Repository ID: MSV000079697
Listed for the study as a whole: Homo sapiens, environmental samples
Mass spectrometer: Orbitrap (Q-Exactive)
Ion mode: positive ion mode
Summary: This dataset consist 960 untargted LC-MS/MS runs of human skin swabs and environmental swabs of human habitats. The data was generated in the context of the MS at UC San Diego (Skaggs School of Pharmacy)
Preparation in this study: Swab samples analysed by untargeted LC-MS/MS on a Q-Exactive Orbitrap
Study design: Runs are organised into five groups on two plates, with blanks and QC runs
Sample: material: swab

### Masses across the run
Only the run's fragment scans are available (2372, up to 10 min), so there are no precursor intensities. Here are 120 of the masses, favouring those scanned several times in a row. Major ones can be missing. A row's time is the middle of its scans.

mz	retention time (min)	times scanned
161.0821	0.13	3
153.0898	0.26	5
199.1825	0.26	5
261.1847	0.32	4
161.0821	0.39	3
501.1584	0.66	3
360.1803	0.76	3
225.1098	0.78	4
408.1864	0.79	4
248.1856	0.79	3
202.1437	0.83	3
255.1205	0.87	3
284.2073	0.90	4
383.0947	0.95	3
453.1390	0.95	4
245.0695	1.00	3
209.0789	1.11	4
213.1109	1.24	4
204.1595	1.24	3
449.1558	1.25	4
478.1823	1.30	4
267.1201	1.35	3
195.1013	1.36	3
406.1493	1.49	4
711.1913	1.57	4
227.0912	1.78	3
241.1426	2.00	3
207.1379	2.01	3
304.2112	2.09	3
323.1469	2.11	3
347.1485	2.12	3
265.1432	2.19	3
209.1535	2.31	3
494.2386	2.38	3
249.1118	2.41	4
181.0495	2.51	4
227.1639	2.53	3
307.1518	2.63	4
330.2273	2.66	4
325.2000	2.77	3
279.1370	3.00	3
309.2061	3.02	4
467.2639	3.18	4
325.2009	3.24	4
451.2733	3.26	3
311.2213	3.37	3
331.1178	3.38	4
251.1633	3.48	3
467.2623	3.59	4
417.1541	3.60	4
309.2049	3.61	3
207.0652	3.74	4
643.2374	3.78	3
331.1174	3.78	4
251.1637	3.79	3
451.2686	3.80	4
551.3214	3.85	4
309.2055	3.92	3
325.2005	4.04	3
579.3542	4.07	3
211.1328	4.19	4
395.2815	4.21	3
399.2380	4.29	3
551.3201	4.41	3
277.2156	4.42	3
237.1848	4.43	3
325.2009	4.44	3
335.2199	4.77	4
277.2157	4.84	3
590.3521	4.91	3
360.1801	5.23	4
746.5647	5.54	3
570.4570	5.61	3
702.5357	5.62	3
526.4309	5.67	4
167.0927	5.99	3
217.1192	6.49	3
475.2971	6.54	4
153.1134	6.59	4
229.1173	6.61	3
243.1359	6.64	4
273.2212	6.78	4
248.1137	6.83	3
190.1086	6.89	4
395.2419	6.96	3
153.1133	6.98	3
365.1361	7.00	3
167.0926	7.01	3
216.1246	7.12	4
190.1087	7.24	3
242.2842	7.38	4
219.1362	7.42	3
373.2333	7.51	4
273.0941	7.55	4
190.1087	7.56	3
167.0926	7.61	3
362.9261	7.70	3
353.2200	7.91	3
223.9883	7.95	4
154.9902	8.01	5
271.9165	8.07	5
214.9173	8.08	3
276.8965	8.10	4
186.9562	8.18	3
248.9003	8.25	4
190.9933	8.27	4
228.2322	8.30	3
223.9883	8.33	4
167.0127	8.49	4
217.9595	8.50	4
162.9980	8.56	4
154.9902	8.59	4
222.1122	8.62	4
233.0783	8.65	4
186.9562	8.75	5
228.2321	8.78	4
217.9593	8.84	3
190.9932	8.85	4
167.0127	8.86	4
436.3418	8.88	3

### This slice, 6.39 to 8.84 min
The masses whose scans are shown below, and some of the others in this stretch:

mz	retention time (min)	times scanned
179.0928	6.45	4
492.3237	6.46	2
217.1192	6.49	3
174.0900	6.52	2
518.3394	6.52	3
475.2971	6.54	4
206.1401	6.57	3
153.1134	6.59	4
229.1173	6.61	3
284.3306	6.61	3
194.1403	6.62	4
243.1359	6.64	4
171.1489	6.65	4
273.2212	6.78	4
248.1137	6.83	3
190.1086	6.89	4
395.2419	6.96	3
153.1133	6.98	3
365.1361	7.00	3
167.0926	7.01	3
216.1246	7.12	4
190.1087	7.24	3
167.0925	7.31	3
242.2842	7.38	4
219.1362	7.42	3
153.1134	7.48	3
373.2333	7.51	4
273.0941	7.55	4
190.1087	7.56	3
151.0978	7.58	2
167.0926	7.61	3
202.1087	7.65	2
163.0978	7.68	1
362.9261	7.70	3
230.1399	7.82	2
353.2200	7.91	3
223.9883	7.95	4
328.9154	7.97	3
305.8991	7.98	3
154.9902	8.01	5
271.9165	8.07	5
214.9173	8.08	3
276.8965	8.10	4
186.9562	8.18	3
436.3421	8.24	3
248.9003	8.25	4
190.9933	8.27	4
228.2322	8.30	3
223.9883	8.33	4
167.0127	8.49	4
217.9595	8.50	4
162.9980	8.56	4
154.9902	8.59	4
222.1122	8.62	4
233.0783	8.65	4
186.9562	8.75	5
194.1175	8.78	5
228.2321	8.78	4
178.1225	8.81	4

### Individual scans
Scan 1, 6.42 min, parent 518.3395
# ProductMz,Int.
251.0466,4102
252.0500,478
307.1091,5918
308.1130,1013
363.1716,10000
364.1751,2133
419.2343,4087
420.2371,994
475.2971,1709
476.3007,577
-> Ion formula probably C30H49NO4P+. (p = 0.70).
Fragment ions:
- 251.0466 C12H12O4P+
- 307.1091 C16H20O4P+
- 363.1716 C20H28O4P+
- 419.2343 C24H36O4P+
- 475.2971 C28H44O4P+

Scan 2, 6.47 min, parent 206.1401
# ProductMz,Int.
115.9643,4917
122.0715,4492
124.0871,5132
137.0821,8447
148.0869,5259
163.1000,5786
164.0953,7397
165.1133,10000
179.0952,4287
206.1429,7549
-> Fragments with one fitting formula: 148.0869 C8H10N3+, 137.0821 C6H9N4+, 124.0871 C6H10N3+, 122.0715 C6H8N3+.

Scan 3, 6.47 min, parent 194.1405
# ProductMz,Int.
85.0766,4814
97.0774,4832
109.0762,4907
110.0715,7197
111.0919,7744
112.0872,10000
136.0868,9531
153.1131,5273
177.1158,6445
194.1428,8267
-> Candidate ion formulas, none certain: C9H16N5+ 0.70. If right, neutral C9H15N5, [M+H]+. If C9H16N5+: fragment formulas: 153.1131 C7H13N4+, 136.0868 C7H10N3+, 112.0872 C5H10N3+, 111.0919 C6H11N2+, 110.0715 C5H8N3+, 109.0762 C6H9N2+, 85.0766 C4H9N2+.

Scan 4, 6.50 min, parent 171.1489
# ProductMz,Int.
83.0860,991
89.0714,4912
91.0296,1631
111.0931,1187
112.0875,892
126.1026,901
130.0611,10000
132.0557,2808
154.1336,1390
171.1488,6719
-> Ion formula probably C9H19N2O+. This scan alone may not settle the call.

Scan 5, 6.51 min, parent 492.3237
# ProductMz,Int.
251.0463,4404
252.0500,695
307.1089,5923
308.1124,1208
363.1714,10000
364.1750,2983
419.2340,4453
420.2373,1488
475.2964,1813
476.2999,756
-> Tentatively bis(2,4-ditert-butylphenyl) hydrogen phosphate, CC(C)(C)c1ccc(OP(=O)(O)Oc2ccc(C(C)(C)C)cc2C(C)(C)C)c(C(C)(C)C)c1 (C28H43O4P, [M+NH4]+). (p = 0.64). Likely class: Organic phosphoric acids and derivatives.
Fragment ions:
- 251.0463 C12H12O4P+
- 307.1089 C16H20O4P+
- 363.1714 C20H28O4P+
- 419.2340 C24H36O4P+
- 475.2964 C28H44O4P+
Chance of each structure for C28H43O4P [M+NH4]+:
- bis(2,4-ditert-butylphenyl) hydrogen phosphate, CC(C)(C)c1ccc(OP(=O)(O)Oc2ccc(C(C)(C)C)cc2C(C)(C)C)c(C(C)(C)C)c1, p=0.64
- bis(2,6-ditert-butylphenyl) hydrogen phosphate, CC(C)(C)c1cccc(C(C)(C)C)c1OP(=O)(O)Oc1c(C(C)(C)C)cccc1C(C)(C)C, p=0.04
- bis(3,5-ditert-butylphenyl) hydrogen phosphate, CC(C)(C)c1cc(OP(=O)(O)Oc2cc(C(C)(C)C)cc(C(C)(C)C)c2)cc(C(C)(C)C)c1, p=0.03
- none of these, p=0.29

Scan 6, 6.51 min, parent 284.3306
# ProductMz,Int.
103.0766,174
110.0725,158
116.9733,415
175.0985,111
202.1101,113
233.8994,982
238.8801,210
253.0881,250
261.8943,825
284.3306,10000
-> Not annotated.

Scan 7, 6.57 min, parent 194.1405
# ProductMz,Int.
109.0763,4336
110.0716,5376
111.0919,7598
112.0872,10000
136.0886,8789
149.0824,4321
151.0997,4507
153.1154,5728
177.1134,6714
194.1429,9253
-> Precursor loses NH3 to 177.1134, C2H7N to 149.0824. Fragments with one fitting formula: 149.0824 C7H9N4+, 111.0919 C6H11N2+, 109.0763 C6H9N2+.

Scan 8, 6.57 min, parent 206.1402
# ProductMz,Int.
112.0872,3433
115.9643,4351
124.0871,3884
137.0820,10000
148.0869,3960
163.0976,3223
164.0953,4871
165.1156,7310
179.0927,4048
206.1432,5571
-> Fragments with one fitting formula: 148.0869 C8H10N3+, 124.0871 C6H10N3+.

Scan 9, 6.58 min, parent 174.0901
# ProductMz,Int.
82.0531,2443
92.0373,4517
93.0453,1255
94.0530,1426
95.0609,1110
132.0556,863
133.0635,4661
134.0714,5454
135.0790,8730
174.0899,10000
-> Fragments with one fitting formula: 134.0714 C7H8N3+, 132.0556 C7H6N3+, 95.0609 C5H7N2+.

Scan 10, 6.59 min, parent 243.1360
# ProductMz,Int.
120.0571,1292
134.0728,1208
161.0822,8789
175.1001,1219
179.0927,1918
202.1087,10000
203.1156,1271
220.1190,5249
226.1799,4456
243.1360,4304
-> Ion formula C12H15N6+; adduct and structure open. This ion alone may not settle the call.

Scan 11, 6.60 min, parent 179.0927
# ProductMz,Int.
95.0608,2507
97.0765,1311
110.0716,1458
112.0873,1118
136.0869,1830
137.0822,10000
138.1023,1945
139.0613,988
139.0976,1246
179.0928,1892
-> Ion C8H11N4O+, likely [M+H]+ of C8H10N4O; structure open. (p = 0.83).
Fragment ions:
- 95.0608 C5H7N2+
- 97.0765 C5H9N2+
- 110.0716 C5H8N3+
- 112.0873 C5H10N3+
- 136.0869 C7H10N3+
- 137.0822 C6H9N4+
- 139.0613 C5H7N4O+
- 179.0928 precursor

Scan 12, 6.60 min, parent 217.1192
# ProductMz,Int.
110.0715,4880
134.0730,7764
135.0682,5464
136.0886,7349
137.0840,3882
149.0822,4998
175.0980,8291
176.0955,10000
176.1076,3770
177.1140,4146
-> Fragments with one fitting formula: 149.0822 C7H9N4+, 110.0715 C5H8N3+. Commonly read as 110.0715 (histidine immonium), though other structures fit.

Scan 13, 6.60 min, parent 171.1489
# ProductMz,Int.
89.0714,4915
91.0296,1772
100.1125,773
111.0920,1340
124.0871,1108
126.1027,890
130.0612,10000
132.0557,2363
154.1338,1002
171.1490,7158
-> Ion formula probably C9H19N2O+. This scan alone may not settle the call.

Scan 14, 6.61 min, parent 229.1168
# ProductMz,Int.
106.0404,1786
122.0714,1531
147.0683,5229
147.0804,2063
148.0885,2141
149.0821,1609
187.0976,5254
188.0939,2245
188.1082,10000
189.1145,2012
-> Fragments with one fitting formula: 149.0821 C7H9N4+, 122.0714 C6H8N3+.

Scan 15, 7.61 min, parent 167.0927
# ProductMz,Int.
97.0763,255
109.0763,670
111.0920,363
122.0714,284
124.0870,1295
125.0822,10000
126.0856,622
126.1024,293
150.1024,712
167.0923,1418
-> Ion C7H11N4O+, likely [M+H]+ of C7H10N4O; structure open. (p = 0.95). Likely class: Organonitrogen compounds.
Fragment ions:
- 109.0763 C6H9N2+
- 124.0870 C6H10N3+
- 125.0822 C5H9N4+
- 167.0923 precursor
Chance of each structure for C7H10N4O [M+H]+:
- CC(=O)Nc1nc(C)nc(C)n1 (in silico), p=0.06
- CC(=O)Nc1nnc(C)c(C)n1 (in silico), p=0.05
- N-[6-(methylamino)pyrimidin-4-yl]acetamide, CNc1cc(NC(C)=O)ncn1, p=0.04
- none of these, p=0.85

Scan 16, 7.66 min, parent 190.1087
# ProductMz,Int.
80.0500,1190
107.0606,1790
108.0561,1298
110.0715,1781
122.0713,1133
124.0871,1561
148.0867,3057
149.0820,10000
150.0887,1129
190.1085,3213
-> Ion formula C9H12N5+; adduct and structure open. (p = 0.97).
Fragment ions:
- 80.0500 C5H6N+
- 107.0606 C6H7N2+
- 108.0561 C5H6N3+
- 110.0715 C5H8N3+
- 122.0713 C6H8N3+
- 124.0871 C6H10N3+
- 148.0867 C8H10N3+
- 149.0820 C7H9N4+
- 190.1085 precursor

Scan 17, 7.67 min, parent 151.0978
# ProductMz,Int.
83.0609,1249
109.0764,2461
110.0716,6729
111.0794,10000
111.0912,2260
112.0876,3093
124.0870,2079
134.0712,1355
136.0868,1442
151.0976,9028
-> Ion formula C7H11N4+; adduct and structure open. (p = 0.99).
Fragment ions:
- 83.0609 C4H7N2+
- 109.0764 C6H9N2+
- 110.0716 C5H8N3+
- 111.0912 C6H11N2+
- 112.0876 C5H10N3+
- 124.0870 C6H10N3+
- 134.0712 C7H8N3+
- 151.0976 precursor

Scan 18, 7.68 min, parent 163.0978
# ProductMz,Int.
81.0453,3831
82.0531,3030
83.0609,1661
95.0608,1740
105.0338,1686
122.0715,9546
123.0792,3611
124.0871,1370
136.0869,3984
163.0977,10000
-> Ion formula C8H11N4+; adduct and structure open. (p = 1.00).
Fragment ions:
- 81.0453 C4H5N2+
- 83.0609 C4H7N2+
- 95.0608 C5H7N2+
- 122.0715 C6H8N3+
- 124.0871 C6H10N3+
- 136.0869 C7H10N3+
- 163.0977 precursor

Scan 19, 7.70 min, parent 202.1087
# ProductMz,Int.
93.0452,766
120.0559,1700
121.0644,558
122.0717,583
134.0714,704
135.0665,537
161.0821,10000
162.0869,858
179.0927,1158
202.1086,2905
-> Ion formula C10H12N5+; adduct and structure open. (p = 0.99).
Fragment ions:
- 93.0452 C5H5N2+
- 120.0559 C6H6N3+
- 122.0717 C6H8N3+
- 134.0714 C7H8N3+
- 161.0821 C8H9N4+
- 202.1086 precursor

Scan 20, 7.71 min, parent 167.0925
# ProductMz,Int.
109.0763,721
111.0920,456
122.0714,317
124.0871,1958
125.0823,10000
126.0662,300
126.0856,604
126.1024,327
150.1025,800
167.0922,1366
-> Ion C7H11N4O+, likely [M+H]+ of C7H10N4O; structure open. (p = 0.95). Likely class: Organonitrogen compounds.
Fragment ions:
- 109.0763 C6H9N2+
- 111.0920 C6H11N2+
- 124.0871 C6H10N3+
- 125.0823 C5H9N4+
- 167.0922 precursor
Chance of each structure for C7H10N4O [M+H]+:
- CC(=O)Nc1nc(C)nc(C)n1 (in silico), p=0.06
- CC(=O)Nc1nnc(C)c(C)n1 (in silico), p=0.05
- N-[6-(methylamino)pyrimidin-4-yl]acetamide, CNc1cc(NC(C)=O)ncn1, p=0.04
- none of these, p=0.85

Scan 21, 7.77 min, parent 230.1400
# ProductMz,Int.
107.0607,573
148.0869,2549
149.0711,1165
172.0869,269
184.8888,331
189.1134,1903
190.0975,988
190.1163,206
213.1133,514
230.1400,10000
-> Ion formula C12H16N5+; adduct and structure open. (p = 0.94).
Fragment ions:
- 107.0607 C6H7N2+
- 148.0869 C8H10N3+
- 172.0869 C10H10N3+
- 189.1134 C10H13N4+
- 213.1133 C12H13N4+
- 230.1400 precursor

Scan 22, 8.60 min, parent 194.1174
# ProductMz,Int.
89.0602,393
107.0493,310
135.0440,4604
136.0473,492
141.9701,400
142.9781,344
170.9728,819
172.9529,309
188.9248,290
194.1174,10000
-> Ion formula C11H16NO2+; adduct and structure open. (p = 0.99).
Fragment ions:
- 107.0493 C7H7O+
- 135.0440 C8H7O2+
- 194.1174 precursor

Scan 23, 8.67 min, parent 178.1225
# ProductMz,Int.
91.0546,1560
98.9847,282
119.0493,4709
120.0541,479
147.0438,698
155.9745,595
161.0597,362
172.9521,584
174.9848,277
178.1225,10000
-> Ion formula C11H16NO+; adduct and structure open. (p = 1.00).
Fragment ions:
- 91.0546 C7H7+
- 119.0493 C8H7O+
- 178.1225 precursor

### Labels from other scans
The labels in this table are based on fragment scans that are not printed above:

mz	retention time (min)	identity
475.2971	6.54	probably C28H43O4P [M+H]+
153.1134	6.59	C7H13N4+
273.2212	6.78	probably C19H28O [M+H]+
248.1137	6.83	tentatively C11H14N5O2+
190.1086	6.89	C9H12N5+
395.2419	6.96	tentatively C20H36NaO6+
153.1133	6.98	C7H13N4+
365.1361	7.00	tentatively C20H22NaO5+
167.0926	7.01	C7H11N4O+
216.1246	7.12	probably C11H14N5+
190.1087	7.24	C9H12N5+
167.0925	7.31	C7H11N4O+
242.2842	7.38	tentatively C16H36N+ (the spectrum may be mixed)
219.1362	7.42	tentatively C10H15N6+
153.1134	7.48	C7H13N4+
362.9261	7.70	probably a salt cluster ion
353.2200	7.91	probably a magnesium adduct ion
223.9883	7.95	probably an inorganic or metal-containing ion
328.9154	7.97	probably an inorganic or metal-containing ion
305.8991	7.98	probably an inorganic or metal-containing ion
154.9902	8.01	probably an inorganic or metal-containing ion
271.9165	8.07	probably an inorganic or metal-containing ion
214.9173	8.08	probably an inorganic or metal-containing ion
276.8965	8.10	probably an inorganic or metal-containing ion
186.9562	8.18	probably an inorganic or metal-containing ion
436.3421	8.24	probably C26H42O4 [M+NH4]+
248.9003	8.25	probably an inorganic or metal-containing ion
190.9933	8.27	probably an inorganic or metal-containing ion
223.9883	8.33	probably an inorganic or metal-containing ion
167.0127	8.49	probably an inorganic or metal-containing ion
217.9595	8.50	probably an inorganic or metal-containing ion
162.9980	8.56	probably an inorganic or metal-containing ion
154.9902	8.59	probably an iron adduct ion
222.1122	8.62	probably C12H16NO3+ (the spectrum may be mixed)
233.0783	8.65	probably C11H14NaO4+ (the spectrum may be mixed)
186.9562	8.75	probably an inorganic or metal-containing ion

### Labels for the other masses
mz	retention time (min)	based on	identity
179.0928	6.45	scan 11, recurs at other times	probably C8H10N4O [M+H]+ (perhaps background, or a peak's tail)
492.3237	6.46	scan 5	tentatively bis(2,4-ditert-butylphenyl) hydrogen phosphate, C28H43O4P [M+NH4]+, usually a lab contaminant
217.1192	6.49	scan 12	not assigned
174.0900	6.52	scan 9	not assigned
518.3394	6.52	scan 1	tentatively C30H49NO4P+
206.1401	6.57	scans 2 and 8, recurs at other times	not assigned (perhaps background, or a peak's tail)
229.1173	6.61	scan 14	not assigned
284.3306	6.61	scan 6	not assigned
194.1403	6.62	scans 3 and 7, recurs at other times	not assigned (perhaps background, or a peak's tail)
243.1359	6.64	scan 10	probably C12H15N6+
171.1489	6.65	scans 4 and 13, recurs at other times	tentatively C9H19N2O+ (perhaps background, or a peak's tail)
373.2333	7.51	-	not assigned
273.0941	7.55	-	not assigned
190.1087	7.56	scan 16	C9H12N5+
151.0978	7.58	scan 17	C7H11N4+
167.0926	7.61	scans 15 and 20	probably C7H10N4O [M+H]+
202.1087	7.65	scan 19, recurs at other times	C10H12N5+ (perhaps background, or a peak's tail)
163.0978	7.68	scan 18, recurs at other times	C8H11N4+ (perhaps background, or a peak's tail)
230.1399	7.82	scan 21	C12H16N5+
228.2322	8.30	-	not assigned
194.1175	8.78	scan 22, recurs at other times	C11H16NO2+ (perhaps background, or a peak's tail)
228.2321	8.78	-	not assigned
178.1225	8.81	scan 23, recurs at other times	C11H16NO+ (perhaps background, or a peak's tail)